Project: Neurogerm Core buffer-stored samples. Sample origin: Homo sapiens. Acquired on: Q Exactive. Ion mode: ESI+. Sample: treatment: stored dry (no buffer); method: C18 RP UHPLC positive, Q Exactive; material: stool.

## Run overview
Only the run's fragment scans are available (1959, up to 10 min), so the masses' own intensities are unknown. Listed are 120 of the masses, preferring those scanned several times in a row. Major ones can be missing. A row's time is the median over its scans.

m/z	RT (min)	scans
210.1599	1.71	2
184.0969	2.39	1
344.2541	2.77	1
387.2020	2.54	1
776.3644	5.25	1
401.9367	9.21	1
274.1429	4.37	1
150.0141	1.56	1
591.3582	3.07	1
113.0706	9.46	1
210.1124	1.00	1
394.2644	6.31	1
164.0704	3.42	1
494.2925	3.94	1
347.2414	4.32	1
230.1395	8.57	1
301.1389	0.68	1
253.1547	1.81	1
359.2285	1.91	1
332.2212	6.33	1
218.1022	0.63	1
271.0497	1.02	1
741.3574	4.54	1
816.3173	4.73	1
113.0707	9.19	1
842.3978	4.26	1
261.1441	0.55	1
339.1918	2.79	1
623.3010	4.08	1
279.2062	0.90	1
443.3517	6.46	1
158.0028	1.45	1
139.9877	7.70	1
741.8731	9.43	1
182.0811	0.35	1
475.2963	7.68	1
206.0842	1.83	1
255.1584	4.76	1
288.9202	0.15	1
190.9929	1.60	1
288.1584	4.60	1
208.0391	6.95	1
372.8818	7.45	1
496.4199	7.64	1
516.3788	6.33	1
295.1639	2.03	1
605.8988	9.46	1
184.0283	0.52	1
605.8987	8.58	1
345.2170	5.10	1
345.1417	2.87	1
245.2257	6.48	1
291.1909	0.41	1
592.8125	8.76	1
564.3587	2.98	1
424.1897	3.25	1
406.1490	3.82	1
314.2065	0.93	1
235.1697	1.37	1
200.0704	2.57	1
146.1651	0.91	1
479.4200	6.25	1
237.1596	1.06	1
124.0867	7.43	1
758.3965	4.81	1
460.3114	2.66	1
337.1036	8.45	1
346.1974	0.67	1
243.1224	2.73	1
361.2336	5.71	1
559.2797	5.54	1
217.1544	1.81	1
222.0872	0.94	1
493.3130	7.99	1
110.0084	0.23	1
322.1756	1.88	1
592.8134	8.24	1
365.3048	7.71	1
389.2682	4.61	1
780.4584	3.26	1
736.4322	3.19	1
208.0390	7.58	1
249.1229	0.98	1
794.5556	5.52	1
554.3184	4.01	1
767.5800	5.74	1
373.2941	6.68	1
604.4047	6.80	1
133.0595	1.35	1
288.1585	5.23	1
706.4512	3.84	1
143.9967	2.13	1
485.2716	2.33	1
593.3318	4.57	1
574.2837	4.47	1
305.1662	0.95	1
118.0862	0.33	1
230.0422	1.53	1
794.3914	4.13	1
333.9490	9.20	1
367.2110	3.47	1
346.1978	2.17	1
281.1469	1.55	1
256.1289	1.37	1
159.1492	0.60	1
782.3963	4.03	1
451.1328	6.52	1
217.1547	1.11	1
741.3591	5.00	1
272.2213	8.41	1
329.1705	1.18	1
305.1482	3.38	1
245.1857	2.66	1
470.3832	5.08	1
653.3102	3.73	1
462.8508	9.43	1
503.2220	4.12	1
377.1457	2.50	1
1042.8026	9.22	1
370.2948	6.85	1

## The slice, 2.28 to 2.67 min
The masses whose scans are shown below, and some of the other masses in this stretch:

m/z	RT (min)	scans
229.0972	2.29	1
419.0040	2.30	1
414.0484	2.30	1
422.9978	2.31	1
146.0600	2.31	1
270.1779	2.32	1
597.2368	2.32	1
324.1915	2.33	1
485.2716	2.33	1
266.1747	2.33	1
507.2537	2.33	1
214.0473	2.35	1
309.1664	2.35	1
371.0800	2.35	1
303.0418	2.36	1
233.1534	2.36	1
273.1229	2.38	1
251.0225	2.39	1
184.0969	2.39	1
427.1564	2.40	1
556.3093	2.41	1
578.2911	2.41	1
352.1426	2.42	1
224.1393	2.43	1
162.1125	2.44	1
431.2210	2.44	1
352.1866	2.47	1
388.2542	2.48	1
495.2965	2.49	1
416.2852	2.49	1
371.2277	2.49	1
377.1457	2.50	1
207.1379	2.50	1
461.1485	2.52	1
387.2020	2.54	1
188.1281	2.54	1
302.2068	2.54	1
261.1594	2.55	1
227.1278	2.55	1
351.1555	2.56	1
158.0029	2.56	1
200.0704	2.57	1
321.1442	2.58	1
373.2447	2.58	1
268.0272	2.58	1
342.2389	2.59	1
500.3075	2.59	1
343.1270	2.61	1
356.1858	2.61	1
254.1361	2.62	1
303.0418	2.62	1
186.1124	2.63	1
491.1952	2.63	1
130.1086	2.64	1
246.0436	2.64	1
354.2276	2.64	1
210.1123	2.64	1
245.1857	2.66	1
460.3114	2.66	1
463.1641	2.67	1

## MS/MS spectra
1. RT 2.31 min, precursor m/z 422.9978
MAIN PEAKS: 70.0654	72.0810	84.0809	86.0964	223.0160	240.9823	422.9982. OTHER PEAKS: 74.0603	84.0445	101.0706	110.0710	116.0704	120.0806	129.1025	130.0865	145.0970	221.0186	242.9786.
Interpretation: Low-mass fragments fit 145.0970 C6H13N2O2+, 130.0865 C6H12NO2+, 129.1025 C6H13N2O+, 120.0806 C8H10N+, 116.0704 C5H10NO2+, 110.0710 C5H8N3+, 101.0706 C4H9N2O+, 86.0964 C5H12N+, 84.0809 C5H10N+, 84.0445 C4H6NO+, 74.0603 C3H8NO+, 72.0810 C4H10N+, 70.0654 C4H8N+. Commonly read as 120.0806 (phenylalanine immonium), 110.0710 (histidine immonium), 86.0964 (leucine or isoleucine immonium), though other structures fit.

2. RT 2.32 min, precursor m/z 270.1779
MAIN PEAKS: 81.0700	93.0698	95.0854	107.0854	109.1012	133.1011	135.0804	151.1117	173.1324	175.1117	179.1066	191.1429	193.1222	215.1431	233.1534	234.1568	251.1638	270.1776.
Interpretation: Ion C15H25O4+, likely [M+H]+ of C15H24O4; structure open. What was isolated is the M+1 isotope of that ion. (p = 0.81)

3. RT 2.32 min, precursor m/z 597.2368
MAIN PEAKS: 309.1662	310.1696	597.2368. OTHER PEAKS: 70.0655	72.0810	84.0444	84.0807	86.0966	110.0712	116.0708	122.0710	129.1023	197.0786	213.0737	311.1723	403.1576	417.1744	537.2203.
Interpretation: Tentative composition C30H37N4O7S+. (p = 0.56).
Annotated peaks: 597.2368 C30H37N4O7S+ (precursor); 417.1744 C24H25N4OS+; 310.1696 C13H28NO5S+; 197.0786 C8H11N3O3+•; 129.1023 C6H13N2O+; 122.0710 C6H8N3+; 86.0966 C5H12N+; 84.0807 C5H10N+; 84.0444 C4H6NO+; 70.0655 C4H8N+

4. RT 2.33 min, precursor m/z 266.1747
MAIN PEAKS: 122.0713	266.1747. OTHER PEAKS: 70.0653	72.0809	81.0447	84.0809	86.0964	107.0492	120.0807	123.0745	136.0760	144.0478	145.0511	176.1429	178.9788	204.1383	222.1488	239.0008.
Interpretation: Tentative composition C15H24NO3+.

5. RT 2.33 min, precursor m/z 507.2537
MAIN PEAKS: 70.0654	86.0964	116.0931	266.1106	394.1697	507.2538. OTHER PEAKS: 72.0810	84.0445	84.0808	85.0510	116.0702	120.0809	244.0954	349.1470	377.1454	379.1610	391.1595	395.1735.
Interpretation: Ion C21H36N6NaO7+, likely [M+Na]+ of C21H36N6O7; structure open. Another ion of the same compound would help confirm this. (p = 0.89).
Annotated peaks: 507.2538 C21H36N6NaO7+ (precursor); 394.1697 C15H25N5NaO6+; 120.0809 C8H10N+; 116.0702 C5H10NO2+; 86.0964 C5H12N+; 84.0808 C5H10N+; 84.0445 C4H6NO+; 72.0810 C4H10N+; 70.0654 C4H8N+

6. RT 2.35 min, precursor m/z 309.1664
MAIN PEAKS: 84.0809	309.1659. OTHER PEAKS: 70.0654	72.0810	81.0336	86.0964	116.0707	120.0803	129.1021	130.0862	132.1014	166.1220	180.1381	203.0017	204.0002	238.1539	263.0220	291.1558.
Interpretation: Neutral losses: H2O to 291.1558. Formula candidates: C13H21N6O3+ 0.71; C13H29N2O2S2+ 0.13; C12H25N2O7+ 0.10. Assuming C13H21N6O3+: assigned ions: 291.1558 C13H19N6O2+, 166.1220 C10H16NO+, 132.1014 C6H14NO2+, 130.0862 C6H12NO2+, 129.1021 C6H13N2O+, 120.0803 C8H10N+, 116.0707 C5H10NO2+, 86.0964 C5H12N+, 84.0809 C5H10N+, 81.0336 C5H5O+, 72.0810 C4H10N+, 70.0654 C4H8N+.

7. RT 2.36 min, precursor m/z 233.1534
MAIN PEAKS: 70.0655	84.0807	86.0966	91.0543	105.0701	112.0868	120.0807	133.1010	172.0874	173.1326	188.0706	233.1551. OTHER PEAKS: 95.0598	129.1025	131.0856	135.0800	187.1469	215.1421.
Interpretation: Neutral losses: H2O to 215.1421, C2H4O2 to 173.1326. Low-mass fragments fit 173.1326 C13H17+, 133.1010 C10H13+, 131.0856 C10H11+, 112.0868 C5H10N3+, 105.0701 C8H9+, 91.0543 C7H7+, 86.0966 C5H12N+, 84.0807 C5H10N+, 70.0655 C4H8N+. Commonly read as 91.0543 (benzyl or tropylium), 86.0966 (leucine or isoleucine immonium), 84.0807 (lysine or pipecolate immonium), though other structures fit.

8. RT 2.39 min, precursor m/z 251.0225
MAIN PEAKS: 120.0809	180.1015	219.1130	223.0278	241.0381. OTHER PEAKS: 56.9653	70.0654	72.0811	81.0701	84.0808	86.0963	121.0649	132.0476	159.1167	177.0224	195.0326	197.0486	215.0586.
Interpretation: Neutral losses: CO to 223.0278.

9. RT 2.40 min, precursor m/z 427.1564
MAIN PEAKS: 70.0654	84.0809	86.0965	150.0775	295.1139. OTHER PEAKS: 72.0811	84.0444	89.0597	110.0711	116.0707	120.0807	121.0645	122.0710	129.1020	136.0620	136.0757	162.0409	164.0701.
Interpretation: Ion C16H23N6O8+, likely [M+H]+ of C16H22N6O8; structure open. (p = 0.89). Likely class: Purine nucleosides. This scan alone may not settle the call.
Annotated peaks: 164.0701 C9H10NO2+; 162.0409 C6H4N5O+; 150.0775 C6H8N5+; 136.0757 C8H10NO+; 136.0620 C5H6N5+; 129.1020 C6H13N2O+; 122.0710 C6H8N3+; 121.0645 C8H9O+; 120.0807 C8H10N+; 116.0707 C5H10NO2+; 110.0711 C5H8N3+; 89.0597 C4H9O2+; 86.0965 C5H12N+; 84.0809 C5H10N+; 84.0444 C4H6NO+; 72.0811 C4H10N+; 70.0654 C4H8N+
Candidates for C16H22N6O8 [M+H]+, with the chance of each: COC(=O)C(NC(=O)Nc1ncnc2c1ncn2C1OC(CO)C(O)C1O)C(C)O (in silico) 12%; CCC(O)C(NC(=O)Nc1ncnc2c1ncn2C1OC(CO)C(O)C1O)C(=O)O 5%; CC(O)C(C(=O)O)N(C)C(=O)Nc1ncnc2c1ncn2C1OC(CO)C(O)C1O (in silico) 3%; none of these 80%

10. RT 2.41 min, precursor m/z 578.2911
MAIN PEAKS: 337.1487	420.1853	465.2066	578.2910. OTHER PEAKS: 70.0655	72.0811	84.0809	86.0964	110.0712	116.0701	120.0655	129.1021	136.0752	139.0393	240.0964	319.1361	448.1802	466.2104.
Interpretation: Low-mass fragments fit 129.1021 C6H13N2O+, 116.0701 C5H10NO2+, 110.0712 C5H8N3+, 86.0964 C5H12N+, 84.0809 C5H10N+, 72.0811 C4H10N+, 70.0655 C4H8N+. Commonly read as 86.0964 (leucine or isoleucine immonium), 84.0809 (lysine or pipecolate immonium), 70.0655 (proline immonium), though other structures fit. Formula candidates: C25H44N3O12+ 0.40.

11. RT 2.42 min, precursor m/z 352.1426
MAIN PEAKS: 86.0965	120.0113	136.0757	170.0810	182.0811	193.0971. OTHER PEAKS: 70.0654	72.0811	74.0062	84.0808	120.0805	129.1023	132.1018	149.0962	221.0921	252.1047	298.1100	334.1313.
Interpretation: Tentative composition C14H26NO7S+. (p = 0.50).
Annotated peaks: 334.1313 C14H24NO6S+ loss of H2O; 298.1100 C14H20NO4S+ loss of 3 H2O; 252.1047 C13H18NO2S+; 182.0811 C9H12NO3+; 170.0810 C8H12NO3+; 149.0962 C10H13O+; 136.0757 C8H10NO+; 132.1018 C6H14NO2+; 120.0805 C8H10N+; 120.0113 C3H6NO2S+; 86.0965 C5H12N+; 84.0808 C5H10N+; 74.0062 C2H4NS+; 72.0811 C4H10N+; 70.0654 C4H8N+

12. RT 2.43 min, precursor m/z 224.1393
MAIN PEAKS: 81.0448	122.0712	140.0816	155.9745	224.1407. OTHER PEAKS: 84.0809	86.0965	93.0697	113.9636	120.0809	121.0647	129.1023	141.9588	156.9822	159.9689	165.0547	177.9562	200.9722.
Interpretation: Tentative composition C11H18N3O2+. (p = 0.70).
Annotated peaks: 224.1407 C11H18N3O2+ (precursor); 140.0816 C6H10N3O+ loss of C5H8O; 129.1023 C6H13N2O+ loss of C5H5NO; 122.0712 C6H8N3+; 121.0647 C8H9O+; 120.0809 C8H10N+; 93.0697 C7H9+; 86.0965 C5H12N+; 84.0809 C5H10N+; 81.0448 C4H5N2+

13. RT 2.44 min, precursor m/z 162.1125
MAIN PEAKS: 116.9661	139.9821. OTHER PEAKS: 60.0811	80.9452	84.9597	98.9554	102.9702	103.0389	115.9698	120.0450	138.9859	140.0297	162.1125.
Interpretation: Ion formula C7H16NO3+; adduct and structure open. Much of the strong signal is not assigned to this ion.

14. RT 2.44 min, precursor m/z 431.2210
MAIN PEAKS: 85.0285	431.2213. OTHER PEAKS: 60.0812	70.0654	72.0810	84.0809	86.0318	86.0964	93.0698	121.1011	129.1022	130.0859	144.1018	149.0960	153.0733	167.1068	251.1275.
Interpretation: Formula candidates: C20H35N2O6S+ 0.55. The first would be C20H34N2O6S as [M+H]+. Assuming C20H35N2O6S+: peaks explained: 251.1275 C14H19O4+, 149.0960 C10H13O+, 144.1018 C7H14NO2+, 121.1011 C9H13+, 93.0698 C7H9+, 86.0964 C5H12N+, 85.0285 C4H5O2+, 84.0809 C5H10N+, 60.0812 C3H10N+.

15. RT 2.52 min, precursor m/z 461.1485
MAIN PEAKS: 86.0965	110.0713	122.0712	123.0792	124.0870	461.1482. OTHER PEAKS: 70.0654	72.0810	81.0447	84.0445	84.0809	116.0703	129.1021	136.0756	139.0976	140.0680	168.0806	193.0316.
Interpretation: Formula candidates: C19H19F2N8O4+ 0.65; C21H25N4O6S+ 0.31. The first would be C19H18F2N8O4 as [M+H]+. Assuming C19H19F2N8O4+: assigned product ions: 139.0976 C6H11N4+, 136.0756 C8H10NO+, 129.1021 C6H13N2O+, 124.0870 C6H10N3+, 122.0712 C6H8N3+, 116.0703 C5H10NO2+, 110.0713 C5H8N3+, 86.0965 C5H12N+, 84.0809 C5H10N+, 84.0445 C4H6NO+, 81.0447 C4H5N2+, 72.0810 C4H10N+, 70.0654 C4H8N+.

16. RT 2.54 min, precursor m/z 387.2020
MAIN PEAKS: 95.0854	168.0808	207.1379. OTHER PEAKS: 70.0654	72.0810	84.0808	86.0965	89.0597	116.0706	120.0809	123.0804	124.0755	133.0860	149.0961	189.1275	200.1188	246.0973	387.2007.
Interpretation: Neutral losses: C6H12O6 to 207.1379. Low-mass fragments fit 149.0961 C10H13O+, 133.0860 C6H13O3+, 124.0755 C7H10NO+, 123.0804 C8H11O+, 120.0809 C8H10N+, 116.0706 C5H10NO2+, 95.0854 C7H11+, 89.0597 C4H9O2+, 86.0965 C5H12N+, 84.0808 C5H10N+, 72.0810 C4H10N+, 70.0654 C4H8N+. Commonly read as 86.0965 (leucine or isoleucine immonium), though other structures fit. Formula candidates: C20H27N4O4+ 0.49.

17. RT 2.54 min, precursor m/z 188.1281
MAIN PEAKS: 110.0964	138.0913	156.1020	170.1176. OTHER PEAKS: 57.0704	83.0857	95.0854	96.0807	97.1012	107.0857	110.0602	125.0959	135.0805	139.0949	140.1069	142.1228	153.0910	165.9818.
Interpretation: Ion C9H18NO3+, likely [M+H]+ of C9H17NO3; structure open. (p = 0.97).
Annotated peaks: 170.1176 C9H16NO2+ loss of H2O; 156.1020 C8H14NO2+ loss of CH4O; 153.0910 C9H13O2+ loss of H2O + NH3; 142.1228 C8H16NO+ loss of CH2O2; 140.1069 C8H14NO+ loss of CH4O2; 138.0913 C8H12NO+; 135.0805 C9H11O+ loss of 2 H2O + NH3; 125.0959 C8H13O+ loss of CH5NO2; 110.0964 C7H12N+ loss of C2H6O3; 110.0602 C6H8NO+; 107.0857 C8H11+; 97.1012 C7H13+ loss of C2H5NO3; 96.0807 C6H10N+ loss of C3H8O3; 95.0854 C7H11+ loss of C2H7NO3; 83.0857 C6H11+; 57.0704 C4H9+

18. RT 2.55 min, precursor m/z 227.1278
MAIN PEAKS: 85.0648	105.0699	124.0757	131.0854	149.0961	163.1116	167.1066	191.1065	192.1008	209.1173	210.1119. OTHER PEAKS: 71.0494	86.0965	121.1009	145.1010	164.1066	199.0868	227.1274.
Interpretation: Neutral losses: H2O to 209.1173, 2 H2O to 191.1065, C2H4O2 to 167.1066, CH2O2 + H2O to 163.1116. Low-mass fragments fit 163.1116 C11H15O+, 149.0961 C10H13O+, 121.1009 C9H13+, 105.0699 C8H9+, 86.0965 C5H12N+, 85.0648 C5H9O+, 71.0494 C4H7O+. Commonly read as 86.0965 (leucine or isoleucine immonium), though other structures fit.

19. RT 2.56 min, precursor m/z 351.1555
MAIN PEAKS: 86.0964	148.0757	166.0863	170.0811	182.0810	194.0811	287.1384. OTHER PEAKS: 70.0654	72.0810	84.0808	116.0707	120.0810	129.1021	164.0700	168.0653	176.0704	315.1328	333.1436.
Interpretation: Neutral losses: C8H13NO5 to 148.0757. Formula candidates: C17H23N2O6+ 0.70. The first would be C17H22N2O6 as [M+H]+. Assuming C17H23N2O6+: assigned ions: 333.1436 C17H21N2O5+, 315.1328 C17H19N2O4+, 287.1384 C16H19N2O3+, 194.0811 C10H12NO3+, 182.0810 C9H12NO3+, 176.0704 C10H10NO2+, 170.0811 C8H12NO3+, 168.0653 C8H10NO3+, 166.0863 C9H12NO2+, 164.0700 C9H10NO2+, 148.0757 C9H10NO+, 129.1021 C6H13N2O+, 120.0810 C8H10N+, 116.0707 C5H10NO2+, 86.0964 C5H12N+, 84.0808 C5H10N+, 72.0810 C4H10N+, 70.0654 C4H8N+.

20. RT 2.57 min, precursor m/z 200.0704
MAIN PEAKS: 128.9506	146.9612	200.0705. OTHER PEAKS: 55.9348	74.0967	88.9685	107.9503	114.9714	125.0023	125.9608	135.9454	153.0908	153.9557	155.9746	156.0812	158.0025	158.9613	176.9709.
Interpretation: Neutral losses: CO2 to 156.0812. Low-mass fragments fit 156.0812 C11H10N+, 74.0967 C4H12N+.

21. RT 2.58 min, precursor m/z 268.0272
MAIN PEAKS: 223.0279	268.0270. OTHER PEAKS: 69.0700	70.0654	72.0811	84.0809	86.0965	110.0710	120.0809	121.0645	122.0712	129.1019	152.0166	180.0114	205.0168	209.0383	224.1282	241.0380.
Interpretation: Not annotated.

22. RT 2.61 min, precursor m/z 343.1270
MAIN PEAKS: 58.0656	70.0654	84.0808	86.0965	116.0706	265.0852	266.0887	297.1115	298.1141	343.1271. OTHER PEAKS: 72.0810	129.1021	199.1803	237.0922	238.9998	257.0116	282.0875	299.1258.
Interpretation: Low-mass fragments fit 129.1021 C6H13N2O+, 116.0706 C5H10NO2+, 86.0965 C5H12N+, 84.0808 C5H10N+, 72.0810 C4H10N+, 70.0654 C4H8N+, 58.0656 C3H8N+. Commonly read as 86.0965 (leucine or isoleucine immonium), 84.0808 (lysine or pipecolate immonium), 70.0654 (proline immonium), though other structures fit. Formula candidates: C18H19N2O5+ 0.30.

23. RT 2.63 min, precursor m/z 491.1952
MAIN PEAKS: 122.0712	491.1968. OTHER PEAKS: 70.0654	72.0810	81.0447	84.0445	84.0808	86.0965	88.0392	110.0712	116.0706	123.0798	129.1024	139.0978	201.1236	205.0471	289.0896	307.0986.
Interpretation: Low-mass fragments fit 139.0978 C6H11N4+, 122.0712 C6H8N3+, 86.0965 C5H12N+, 84.0808 C5H10N+, 72.0810 C4H10N+, 70.0654 C4H8N+. Commonly read as 70.0654 (proline immonium), though other structures fit.

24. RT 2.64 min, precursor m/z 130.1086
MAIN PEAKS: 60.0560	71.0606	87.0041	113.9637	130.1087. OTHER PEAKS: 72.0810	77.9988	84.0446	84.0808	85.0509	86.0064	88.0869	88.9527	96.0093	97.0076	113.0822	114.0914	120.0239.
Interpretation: Ion C4H12N5+, likely [M+H]+ of C4H11N5; structure open.

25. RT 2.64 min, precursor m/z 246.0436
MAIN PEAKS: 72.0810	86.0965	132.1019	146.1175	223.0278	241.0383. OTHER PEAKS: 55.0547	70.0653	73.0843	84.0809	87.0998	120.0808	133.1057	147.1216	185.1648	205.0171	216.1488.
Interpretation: Low-mass fragments fit 72.0810 C4H10N+.

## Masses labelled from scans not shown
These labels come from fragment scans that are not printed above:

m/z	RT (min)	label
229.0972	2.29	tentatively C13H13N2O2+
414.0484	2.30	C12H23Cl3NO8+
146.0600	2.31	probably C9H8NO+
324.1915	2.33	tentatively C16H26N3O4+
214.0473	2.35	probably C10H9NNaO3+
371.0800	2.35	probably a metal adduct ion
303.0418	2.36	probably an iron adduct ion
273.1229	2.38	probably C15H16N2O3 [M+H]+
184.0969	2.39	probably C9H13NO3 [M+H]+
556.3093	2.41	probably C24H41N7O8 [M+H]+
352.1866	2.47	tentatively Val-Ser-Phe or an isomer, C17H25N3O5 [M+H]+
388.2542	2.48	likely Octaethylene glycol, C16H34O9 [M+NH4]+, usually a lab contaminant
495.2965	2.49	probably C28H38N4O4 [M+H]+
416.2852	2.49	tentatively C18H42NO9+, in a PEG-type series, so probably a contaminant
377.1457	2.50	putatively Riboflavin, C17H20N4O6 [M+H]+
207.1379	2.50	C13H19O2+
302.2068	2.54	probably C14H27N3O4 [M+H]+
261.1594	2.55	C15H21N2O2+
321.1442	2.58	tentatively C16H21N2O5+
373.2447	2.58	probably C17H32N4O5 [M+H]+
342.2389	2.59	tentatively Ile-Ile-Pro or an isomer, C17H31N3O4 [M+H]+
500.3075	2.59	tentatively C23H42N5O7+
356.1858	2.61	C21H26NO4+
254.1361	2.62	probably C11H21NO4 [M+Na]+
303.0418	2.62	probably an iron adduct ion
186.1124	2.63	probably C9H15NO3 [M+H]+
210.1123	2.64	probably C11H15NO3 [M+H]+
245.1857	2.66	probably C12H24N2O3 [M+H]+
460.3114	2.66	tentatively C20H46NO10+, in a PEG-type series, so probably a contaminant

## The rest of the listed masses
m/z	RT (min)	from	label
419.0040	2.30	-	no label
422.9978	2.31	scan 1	no label
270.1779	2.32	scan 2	perhaps an isotope peak of C15H25O4+
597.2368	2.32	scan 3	tentatively C30H37N4O7S+
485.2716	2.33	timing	probably [M+H]+ of the molecule that gives 507.2537 (C21H36N6O7)
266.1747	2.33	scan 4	tentatively C15H24NO3+
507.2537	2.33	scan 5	probably C21H36N6O7 [M+Na]+
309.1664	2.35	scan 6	no label
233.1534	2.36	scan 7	no label
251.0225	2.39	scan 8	no label
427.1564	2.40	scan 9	probably C16H22N6O8 [M+H]+
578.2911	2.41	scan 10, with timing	probably [M+Na]+ of the molecule that gives 556.3093 (C24H41N7O8)
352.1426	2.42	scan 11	tentatively C14H26NO7S+
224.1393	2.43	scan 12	tentatively C11H18N3O2+
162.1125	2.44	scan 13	probably C7H16NO3+ (the spectrum may be mixed)
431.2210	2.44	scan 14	no label
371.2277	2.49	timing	probably [M+H]+ of the molecule that gives 388.2542 (likely Octaethylene glycol), usually a lab contaminant
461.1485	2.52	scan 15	no label
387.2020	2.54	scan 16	no label
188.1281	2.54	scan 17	probably C9H17NO3 [M+H]+
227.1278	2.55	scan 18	no label
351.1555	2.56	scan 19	no label
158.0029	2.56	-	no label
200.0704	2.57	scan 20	no label
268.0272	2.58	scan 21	no label
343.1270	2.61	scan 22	no label
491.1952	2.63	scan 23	no label
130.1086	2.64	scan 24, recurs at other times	probably C4H11N5 [M+H]+ (perhaps background, or a peak's tail)
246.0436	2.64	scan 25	no label
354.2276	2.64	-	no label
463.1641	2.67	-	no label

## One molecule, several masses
- At 2.33 min, 2 masses probably come from one molecule, C21H36N6O7: 507.2537 [M+Na]+ and 485.2716 [M+H]+.
- At 2.41 min, 2 masses probably come from one molecule, C24H41N7O8: 556.3093 [M+H]+ and 578.2911 [M+Na]+.
- At 2.48 min, 2 masses probably come from one molecule, likely Octaethylene glycol (C16H34O9), usually a lab contaminant: 388.2542 [M+NH4]+ and 371.2277 [M+H]+.